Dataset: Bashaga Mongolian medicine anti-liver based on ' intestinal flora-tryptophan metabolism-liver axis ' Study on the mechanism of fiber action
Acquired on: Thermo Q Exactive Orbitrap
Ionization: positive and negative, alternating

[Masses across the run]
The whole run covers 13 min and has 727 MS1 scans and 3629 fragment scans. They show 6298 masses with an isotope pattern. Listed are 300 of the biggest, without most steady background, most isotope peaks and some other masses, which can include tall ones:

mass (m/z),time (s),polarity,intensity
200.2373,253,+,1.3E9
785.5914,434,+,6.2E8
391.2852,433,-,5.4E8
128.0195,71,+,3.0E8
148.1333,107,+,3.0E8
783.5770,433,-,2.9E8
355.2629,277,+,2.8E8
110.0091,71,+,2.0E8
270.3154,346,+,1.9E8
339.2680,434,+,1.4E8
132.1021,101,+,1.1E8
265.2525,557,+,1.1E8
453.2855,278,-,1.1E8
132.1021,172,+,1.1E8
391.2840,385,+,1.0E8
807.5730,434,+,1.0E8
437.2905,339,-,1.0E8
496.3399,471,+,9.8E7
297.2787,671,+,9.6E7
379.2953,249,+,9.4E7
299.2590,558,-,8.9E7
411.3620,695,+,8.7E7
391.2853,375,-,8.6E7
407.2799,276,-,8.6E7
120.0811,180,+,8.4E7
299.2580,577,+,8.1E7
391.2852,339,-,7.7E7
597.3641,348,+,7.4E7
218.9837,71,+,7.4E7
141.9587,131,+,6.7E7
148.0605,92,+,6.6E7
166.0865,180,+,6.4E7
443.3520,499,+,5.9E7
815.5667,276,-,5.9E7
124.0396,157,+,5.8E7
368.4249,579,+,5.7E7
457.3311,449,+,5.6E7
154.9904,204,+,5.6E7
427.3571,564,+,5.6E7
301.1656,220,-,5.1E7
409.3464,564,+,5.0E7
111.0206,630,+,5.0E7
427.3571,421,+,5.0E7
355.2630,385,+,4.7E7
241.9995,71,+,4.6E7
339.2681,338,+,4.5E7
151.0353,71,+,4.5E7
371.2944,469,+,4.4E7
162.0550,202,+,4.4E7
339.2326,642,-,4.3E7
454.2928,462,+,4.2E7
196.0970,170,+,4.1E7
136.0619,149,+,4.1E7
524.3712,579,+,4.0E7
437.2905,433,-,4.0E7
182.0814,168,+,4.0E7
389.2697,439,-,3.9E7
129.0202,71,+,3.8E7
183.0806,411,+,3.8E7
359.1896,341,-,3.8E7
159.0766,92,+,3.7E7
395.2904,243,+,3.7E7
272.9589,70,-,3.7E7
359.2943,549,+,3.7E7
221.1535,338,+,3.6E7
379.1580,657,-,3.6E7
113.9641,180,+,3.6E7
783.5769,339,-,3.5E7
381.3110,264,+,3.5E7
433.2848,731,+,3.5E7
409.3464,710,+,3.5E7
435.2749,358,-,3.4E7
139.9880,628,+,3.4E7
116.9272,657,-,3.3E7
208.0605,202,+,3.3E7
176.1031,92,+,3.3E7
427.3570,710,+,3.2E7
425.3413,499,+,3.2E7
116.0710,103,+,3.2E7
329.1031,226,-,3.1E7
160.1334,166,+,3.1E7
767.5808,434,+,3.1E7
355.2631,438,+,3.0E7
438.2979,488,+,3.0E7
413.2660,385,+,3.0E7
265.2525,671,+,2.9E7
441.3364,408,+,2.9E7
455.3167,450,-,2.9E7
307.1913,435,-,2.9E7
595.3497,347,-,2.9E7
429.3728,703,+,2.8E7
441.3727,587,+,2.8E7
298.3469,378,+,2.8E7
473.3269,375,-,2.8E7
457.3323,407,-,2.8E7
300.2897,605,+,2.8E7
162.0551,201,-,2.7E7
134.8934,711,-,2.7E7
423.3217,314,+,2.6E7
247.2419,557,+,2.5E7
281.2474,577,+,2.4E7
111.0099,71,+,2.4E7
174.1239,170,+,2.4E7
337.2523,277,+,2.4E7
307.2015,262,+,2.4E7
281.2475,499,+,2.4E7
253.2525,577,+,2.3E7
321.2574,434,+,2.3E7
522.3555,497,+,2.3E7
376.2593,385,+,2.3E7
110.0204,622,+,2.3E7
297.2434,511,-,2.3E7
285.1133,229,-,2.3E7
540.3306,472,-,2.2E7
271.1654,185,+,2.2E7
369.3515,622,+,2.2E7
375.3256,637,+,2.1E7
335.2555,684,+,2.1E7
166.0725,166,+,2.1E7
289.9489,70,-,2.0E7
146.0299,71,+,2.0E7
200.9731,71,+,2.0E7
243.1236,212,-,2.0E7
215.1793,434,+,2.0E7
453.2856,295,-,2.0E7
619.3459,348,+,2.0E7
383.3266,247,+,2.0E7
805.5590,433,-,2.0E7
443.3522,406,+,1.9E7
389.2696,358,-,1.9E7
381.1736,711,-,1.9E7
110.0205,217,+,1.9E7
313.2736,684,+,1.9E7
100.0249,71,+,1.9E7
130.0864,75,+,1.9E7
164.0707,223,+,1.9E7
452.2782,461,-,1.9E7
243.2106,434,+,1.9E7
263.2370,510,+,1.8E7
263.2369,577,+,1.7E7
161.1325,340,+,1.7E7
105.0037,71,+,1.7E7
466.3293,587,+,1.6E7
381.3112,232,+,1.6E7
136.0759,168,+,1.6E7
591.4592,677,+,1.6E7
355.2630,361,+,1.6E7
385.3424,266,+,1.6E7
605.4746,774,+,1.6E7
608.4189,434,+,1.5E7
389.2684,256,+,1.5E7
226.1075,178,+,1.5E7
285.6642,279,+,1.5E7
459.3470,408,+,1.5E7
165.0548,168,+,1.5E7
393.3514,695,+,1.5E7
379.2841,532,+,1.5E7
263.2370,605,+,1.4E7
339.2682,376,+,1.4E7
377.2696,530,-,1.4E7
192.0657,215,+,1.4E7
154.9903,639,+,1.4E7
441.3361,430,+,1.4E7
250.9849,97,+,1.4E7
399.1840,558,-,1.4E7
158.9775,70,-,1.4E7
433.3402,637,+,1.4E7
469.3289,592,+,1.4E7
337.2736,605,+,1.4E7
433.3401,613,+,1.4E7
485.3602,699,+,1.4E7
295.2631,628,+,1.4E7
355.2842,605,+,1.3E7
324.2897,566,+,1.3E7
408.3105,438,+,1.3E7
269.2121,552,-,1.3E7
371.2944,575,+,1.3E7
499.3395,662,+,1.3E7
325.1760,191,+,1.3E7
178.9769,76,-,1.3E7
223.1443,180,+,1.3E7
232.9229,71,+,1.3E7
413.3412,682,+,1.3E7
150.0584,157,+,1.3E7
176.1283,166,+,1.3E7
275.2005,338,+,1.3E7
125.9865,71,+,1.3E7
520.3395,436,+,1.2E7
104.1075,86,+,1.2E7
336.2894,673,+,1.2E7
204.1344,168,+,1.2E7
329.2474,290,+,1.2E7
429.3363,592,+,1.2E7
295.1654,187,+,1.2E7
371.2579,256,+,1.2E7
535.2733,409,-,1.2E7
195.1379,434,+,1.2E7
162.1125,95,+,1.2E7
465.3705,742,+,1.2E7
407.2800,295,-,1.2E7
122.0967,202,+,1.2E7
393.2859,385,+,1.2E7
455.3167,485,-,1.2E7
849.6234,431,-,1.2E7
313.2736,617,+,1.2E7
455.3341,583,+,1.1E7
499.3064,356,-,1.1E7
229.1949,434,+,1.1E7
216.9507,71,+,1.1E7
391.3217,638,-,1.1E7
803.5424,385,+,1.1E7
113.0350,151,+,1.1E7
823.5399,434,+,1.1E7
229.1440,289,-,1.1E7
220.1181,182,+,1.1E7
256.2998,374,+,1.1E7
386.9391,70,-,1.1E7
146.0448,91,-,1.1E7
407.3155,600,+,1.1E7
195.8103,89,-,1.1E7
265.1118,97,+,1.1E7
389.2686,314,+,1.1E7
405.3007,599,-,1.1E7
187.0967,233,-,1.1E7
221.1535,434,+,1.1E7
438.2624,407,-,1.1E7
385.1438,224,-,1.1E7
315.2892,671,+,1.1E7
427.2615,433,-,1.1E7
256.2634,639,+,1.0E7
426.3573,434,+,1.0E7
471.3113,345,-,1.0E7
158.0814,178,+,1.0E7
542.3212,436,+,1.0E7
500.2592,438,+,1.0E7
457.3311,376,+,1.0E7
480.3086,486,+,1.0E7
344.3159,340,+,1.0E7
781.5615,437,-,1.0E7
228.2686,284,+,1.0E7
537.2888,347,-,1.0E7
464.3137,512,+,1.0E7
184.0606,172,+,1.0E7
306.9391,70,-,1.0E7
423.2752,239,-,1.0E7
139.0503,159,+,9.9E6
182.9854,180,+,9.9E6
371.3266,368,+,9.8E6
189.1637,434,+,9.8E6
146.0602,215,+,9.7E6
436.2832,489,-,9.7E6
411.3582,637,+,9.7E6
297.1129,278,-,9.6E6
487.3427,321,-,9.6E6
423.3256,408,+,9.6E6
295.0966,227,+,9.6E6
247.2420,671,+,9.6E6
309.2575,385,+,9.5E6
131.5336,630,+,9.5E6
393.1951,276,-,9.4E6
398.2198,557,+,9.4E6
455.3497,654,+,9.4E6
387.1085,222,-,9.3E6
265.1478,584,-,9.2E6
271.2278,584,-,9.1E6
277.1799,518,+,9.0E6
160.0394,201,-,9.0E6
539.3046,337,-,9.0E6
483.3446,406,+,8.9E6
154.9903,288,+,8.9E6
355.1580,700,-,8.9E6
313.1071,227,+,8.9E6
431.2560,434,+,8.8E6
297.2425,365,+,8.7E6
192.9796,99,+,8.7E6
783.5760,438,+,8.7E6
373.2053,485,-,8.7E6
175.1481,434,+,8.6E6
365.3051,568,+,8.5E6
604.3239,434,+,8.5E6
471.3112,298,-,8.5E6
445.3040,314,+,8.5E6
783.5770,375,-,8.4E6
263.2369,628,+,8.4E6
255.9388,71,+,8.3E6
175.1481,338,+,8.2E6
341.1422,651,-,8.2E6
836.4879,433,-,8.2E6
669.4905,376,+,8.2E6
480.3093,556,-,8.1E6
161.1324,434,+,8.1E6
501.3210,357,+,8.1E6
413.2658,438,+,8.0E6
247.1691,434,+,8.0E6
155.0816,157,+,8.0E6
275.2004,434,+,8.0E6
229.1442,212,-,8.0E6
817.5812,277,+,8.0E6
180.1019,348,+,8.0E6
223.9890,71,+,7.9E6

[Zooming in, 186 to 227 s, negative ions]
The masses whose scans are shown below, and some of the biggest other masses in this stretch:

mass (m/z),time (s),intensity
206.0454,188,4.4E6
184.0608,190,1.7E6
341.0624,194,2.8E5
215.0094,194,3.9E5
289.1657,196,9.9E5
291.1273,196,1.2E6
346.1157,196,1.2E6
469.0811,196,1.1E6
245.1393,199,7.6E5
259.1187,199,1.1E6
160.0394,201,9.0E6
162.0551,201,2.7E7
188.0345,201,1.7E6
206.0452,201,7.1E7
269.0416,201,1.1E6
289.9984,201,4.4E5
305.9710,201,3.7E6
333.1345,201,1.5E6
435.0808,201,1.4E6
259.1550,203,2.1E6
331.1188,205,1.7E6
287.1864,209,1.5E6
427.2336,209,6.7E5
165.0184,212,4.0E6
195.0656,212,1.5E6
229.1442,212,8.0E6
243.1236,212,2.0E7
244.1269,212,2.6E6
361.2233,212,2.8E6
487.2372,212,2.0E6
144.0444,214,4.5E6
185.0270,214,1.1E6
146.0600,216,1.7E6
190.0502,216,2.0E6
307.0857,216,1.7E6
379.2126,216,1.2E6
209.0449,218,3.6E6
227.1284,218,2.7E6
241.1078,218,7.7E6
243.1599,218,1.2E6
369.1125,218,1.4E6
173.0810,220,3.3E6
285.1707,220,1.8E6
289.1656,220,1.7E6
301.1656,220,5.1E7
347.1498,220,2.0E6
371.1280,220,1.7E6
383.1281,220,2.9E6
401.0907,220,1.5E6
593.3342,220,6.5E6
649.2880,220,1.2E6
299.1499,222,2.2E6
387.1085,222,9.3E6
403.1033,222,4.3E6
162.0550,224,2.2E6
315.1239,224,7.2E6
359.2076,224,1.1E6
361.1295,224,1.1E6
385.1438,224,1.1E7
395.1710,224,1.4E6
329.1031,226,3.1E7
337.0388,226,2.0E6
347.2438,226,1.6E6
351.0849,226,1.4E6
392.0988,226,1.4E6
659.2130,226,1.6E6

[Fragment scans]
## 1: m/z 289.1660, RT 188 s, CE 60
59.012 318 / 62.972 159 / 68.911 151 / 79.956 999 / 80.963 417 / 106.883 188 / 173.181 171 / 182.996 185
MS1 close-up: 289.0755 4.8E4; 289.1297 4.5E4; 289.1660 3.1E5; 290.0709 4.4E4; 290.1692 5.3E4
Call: Tentative composition C14H25O6-. A better scan would help confirm this. Some main peaks are unassigned, so the spectrum may be mixed.

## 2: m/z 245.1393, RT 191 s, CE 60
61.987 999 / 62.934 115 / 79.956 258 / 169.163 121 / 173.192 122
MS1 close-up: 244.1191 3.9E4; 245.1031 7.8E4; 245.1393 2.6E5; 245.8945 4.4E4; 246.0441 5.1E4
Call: Tentative composition C12H21O5-. Some main peaks are unassigned, so the spectrum may be mixed.

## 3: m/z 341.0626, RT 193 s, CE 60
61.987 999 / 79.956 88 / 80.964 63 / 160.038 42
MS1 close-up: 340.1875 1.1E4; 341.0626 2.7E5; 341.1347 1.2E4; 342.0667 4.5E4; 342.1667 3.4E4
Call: Likely inorganic or metal-containing ion.

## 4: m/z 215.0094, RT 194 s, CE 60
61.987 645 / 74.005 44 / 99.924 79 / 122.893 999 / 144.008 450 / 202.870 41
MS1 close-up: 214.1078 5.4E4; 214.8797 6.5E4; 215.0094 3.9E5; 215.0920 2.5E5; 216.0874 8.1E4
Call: Likely inorganic or metal-containing ion. The spectrum may be mixed.

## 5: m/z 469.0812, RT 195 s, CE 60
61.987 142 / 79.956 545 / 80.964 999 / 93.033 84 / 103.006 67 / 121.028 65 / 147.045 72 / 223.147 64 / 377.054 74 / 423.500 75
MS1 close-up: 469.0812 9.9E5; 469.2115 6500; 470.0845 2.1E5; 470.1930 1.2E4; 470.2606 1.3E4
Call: Likely inorganic or metal-containing ion.

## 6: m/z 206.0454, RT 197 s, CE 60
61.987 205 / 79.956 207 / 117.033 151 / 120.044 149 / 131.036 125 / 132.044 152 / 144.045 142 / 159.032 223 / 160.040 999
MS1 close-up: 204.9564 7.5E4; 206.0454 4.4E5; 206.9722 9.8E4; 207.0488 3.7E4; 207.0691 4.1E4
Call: Tentative composition C10H8NO4-. A better scan would help confirm this.

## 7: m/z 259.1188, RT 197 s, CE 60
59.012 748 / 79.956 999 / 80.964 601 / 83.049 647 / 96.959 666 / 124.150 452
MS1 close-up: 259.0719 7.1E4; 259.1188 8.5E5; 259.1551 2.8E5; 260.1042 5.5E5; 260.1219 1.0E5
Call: Tentative composition C12H19O6-. A better scan would help confirm this. Some main peaks are unassigned, so the spectrum may be mixed.

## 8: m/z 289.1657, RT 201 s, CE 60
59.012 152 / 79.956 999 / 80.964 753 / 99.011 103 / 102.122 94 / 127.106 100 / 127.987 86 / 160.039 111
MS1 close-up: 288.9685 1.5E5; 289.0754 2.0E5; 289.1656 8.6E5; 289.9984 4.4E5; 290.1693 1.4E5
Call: Tentative composition C14H25O6-. A better scan would help confirm this. Some main peaks are unassigned, so the spectrum may be mixed.

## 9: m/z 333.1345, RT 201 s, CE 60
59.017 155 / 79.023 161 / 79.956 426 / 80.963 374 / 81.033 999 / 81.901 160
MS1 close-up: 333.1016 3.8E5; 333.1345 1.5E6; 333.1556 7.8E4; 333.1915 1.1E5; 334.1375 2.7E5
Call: Tentative composition C18H21O6-. Another ion of the same compound would help confirm this. Some main peaks are unassigned, so the spectrum may be mixed.

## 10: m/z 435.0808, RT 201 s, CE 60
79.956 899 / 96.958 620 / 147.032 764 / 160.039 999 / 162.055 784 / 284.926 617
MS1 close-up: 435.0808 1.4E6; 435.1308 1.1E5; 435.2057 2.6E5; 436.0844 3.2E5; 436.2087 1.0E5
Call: Elutes with scan 6, and the two masses fit one molecule, C10H9NO4, as [M-H]- there and [2M+Na-2H]- here. Without that clue: Likely inorganic or metal-containing ion. A better scan would help confirm this.

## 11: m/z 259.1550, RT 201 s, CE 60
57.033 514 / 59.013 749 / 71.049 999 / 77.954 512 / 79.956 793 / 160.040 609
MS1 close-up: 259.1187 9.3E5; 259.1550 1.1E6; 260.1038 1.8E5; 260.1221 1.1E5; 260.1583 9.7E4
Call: The ion is C13H23O5-. Some main peaks are unassigned, so the spectrum may be mixed.

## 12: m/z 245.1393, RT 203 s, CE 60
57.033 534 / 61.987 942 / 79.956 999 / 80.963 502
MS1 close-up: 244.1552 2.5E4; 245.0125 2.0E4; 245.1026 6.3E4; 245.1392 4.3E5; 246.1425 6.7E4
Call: Tentative composition C12H21O5-. A better scan would help confirm this. Some main peaks are unassigned, so the spectrum may be mixed.

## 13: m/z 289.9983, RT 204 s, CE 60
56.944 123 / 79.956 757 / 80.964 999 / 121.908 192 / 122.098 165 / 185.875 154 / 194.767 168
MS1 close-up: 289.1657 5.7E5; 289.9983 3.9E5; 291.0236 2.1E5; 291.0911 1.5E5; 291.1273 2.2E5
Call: Likely inorganic or metal-containing ion.

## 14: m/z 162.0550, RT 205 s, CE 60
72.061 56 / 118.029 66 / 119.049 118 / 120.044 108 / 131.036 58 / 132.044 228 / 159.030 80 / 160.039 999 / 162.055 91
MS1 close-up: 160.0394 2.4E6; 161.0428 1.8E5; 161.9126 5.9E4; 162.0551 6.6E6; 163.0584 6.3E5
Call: Neutral losses: CH2O to 132.044, HNCO to 119.049. Low-mass fragments fit 131.036 C5H7O4-. No confident formula. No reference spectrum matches.

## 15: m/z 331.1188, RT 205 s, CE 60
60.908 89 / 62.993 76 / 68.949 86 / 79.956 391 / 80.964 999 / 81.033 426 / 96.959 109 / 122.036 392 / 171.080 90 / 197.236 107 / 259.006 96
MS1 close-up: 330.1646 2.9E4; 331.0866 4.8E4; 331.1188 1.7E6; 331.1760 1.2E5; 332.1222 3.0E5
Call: Tentative composition C18H19O6-. Another ion of the same compound would help confirm this. Some main peaks are unassigned, so the spectrum may be mixed.

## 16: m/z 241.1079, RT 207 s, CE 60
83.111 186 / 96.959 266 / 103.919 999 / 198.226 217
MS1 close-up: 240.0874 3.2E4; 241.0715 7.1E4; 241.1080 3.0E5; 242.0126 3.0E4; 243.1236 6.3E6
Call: Tentative composition C12H17O5-. Some main peaks are unassigned, so the spectrum may be mixed.

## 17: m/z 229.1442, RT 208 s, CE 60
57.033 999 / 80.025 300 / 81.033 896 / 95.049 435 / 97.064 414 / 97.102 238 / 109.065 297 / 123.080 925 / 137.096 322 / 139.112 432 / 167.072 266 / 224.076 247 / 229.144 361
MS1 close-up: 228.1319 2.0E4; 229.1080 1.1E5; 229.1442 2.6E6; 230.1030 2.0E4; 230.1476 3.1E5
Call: Tentative composition C12H21O4-. A better scan would help confirm this.

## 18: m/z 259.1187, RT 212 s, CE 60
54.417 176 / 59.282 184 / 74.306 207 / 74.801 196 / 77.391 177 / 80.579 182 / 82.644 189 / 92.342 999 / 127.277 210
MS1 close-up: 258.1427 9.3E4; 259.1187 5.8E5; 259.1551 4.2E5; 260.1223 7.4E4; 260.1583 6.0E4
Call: Tentative composition C12H19O6-. A better scan would help confirm this. Some main peaks are unassigned, so the spectrum may be mixed.

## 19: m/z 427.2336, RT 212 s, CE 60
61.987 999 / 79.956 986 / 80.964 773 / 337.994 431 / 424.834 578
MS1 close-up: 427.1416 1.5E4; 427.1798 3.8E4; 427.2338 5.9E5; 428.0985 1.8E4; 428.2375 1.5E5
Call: Tentative composition C22H35O8-. Some main peaks are unassigned, so the spectrum may be mixed.

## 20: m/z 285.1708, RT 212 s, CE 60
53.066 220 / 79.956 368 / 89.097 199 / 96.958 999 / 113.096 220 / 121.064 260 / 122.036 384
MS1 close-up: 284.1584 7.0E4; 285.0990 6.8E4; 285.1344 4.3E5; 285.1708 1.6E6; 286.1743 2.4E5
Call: Tentative composition C15H25O5-. A better scan would help confirm this. Some main peaks are unassigned, so the spectrum may be mixed.

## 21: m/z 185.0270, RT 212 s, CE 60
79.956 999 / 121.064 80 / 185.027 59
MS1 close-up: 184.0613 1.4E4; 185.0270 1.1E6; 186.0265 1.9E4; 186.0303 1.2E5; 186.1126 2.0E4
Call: Likely inorganic or metal-containing ion.

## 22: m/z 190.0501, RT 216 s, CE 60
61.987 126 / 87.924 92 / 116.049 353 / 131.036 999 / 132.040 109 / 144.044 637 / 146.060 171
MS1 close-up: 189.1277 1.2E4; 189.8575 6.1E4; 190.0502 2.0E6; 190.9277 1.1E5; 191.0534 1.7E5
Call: The ion is C10H8NO3-.

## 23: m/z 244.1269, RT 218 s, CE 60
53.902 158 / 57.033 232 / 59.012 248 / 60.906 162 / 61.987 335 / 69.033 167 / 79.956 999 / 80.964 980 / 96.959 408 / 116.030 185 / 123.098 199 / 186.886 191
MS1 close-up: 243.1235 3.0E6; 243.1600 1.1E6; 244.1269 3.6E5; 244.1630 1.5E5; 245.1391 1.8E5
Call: Tentative composition C12H19O5-. The selected precursor is its M+1 isotope peak.

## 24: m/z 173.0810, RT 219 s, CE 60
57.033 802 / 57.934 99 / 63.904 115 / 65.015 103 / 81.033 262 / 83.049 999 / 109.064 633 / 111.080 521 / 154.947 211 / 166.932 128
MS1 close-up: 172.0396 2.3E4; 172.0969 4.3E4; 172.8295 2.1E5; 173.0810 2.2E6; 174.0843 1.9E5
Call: Likely formula C8H14O4 ([M-H]-, ion C8H13O4-). Some main peaks are unassigned, so the spectrum may be mixed.

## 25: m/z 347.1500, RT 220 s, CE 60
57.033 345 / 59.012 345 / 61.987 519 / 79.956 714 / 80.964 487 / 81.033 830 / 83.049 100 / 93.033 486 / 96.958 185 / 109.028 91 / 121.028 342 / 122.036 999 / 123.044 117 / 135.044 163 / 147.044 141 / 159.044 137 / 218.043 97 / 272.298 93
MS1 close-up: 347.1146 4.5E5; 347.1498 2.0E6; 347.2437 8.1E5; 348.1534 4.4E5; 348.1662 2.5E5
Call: Tentative composition C19H23O6-. Some main peaks are unassigned, so the spectrum may be mixed.

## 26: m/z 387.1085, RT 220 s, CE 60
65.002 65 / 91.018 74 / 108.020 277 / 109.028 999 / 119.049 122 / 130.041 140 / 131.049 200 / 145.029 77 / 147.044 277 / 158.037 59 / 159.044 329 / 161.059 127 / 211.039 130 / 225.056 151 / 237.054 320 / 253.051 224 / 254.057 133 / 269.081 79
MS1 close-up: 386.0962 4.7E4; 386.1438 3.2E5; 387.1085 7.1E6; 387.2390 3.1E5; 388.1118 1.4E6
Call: Neutral losses: C6H10O5 to 225.056. Low-mass fragments fit 130.041 C7H4N3-, 108.020 C4H2N3O-. No confident formula. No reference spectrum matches.

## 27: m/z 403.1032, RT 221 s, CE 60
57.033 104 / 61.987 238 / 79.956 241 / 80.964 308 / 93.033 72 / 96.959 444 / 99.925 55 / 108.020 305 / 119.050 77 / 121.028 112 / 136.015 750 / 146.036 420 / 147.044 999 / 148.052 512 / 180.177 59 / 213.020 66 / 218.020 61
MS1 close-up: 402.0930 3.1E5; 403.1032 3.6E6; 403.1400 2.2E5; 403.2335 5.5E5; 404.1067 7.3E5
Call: Tentative composition C20H19O9-. Another ion of the same compound would help confirm this.

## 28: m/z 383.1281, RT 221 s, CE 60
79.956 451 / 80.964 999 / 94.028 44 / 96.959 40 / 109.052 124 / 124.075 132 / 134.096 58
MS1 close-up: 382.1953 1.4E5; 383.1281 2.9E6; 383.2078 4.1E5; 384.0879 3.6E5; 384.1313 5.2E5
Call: Tentative composition C19H24ClO6-. Another ion of the same compound would help confirm this. Some main peaks are unassigned, so the spectrum may be mixed.

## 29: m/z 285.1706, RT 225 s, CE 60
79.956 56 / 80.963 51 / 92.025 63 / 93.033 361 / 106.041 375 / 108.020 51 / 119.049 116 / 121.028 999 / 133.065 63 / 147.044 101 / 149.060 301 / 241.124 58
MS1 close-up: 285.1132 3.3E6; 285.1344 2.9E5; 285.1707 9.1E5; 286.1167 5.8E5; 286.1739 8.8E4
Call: Tentative composition C15H25O5-. A better scan would help confirm this. The spectrum may be mixed.

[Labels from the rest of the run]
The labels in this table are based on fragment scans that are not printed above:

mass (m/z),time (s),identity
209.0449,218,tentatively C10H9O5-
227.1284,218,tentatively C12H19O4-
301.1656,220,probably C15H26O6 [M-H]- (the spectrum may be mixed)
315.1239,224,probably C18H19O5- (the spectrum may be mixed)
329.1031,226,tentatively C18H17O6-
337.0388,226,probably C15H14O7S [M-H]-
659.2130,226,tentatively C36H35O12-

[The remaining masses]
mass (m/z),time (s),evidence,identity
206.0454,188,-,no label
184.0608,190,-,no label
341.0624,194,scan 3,probably an inorganic or metal-containing ion
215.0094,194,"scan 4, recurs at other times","probably an inorganic or metal-containing ion (perhaps background, or a peak's tail)"
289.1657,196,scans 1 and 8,tentatively C14H25O6- (the spectrum may be mixed)
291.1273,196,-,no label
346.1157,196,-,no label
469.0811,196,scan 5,probably an inorganic or metal-containing ion
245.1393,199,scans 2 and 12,tentatively C12H21O5- (the spectrum may be mixed)
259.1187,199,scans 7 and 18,tentatively C12H19O6- (the spectrum may be mixed)
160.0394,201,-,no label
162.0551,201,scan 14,no label
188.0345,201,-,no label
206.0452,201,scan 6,"tentatively C10H8NO4-, which with 269.0416 and 435.0808 fits [M-H]- of C10H9NO4"
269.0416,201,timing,probably [M+NO3]- of the molecule that gives 206.0452 (tentatively C10H9NO4)
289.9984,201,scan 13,probably an inorganic or metal-containing ion
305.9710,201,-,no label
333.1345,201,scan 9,tentatively C18H21O6- (the spectrum may be mixed)
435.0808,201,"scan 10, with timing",probably [2M+Na-2H]- of the molecule that gives 206.0452 (tentatively C10H9NO4)
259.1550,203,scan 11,probably C13H23O5- (the spectrum may be mixed)
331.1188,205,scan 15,tentatively C18H19O6- (the spectrum may be mixed)
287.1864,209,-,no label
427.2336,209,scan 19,tentatively C22H35O8- (the spectrum may be mixed)
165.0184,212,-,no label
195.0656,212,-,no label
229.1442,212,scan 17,tentatively C12H21O4-
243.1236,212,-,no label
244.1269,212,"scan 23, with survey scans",probably an isotope peak of 243.1236
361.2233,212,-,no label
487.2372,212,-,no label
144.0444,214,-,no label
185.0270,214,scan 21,probably an inorganic or metal-containing ion
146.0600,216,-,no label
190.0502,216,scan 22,probably C10H8NO3-
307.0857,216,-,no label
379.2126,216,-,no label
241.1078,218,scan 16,tentatively C12H17O5- (the spectrum may be mixed)
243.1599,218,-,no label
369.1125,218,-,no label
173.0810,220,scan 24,probably C8H14O4 [M-H]- (the spectrum may be mixed)
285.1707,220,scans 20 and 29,tentatively C15H25O5- (the spectrum may be mixed)
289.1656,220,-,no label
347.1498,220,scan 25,tentatively C19H23O6- (the spectrum may be mixed)
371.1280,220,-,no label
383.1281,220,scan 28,tentatively C19H24ClO6- (the spectrum may be mixed)
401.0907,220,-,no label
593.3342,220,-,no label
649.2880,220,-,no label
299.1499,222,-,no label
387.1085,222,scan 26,no label
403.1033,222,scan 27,tentatively C20H19O9-
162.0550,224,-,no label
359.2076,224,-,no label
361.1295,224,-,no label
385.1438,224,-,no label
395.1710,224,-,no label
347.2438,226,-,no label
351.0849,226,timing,probably [M+Na-2H]- of the molecule that gives 329.1031 (tentatively C18H18O6)
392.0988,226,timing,probably [M+NO3]- of the molecule that gives 329.1031 (tentatively C18H18O6)

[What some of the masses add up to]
- At 201 s, 3 masses probably come from one molecule, C10H9NO4: 206.0452 [M-H]-, 269.0416 [M+NO3]- and 435.0808 [2M+Na-2H]-.
- At 226 s, 3 masses probably come from one molecule, C18H18O6: 329.1031 [M-H]-, 392.0988 [M+NO3]- and 351.0849 [M+Na-2H]-.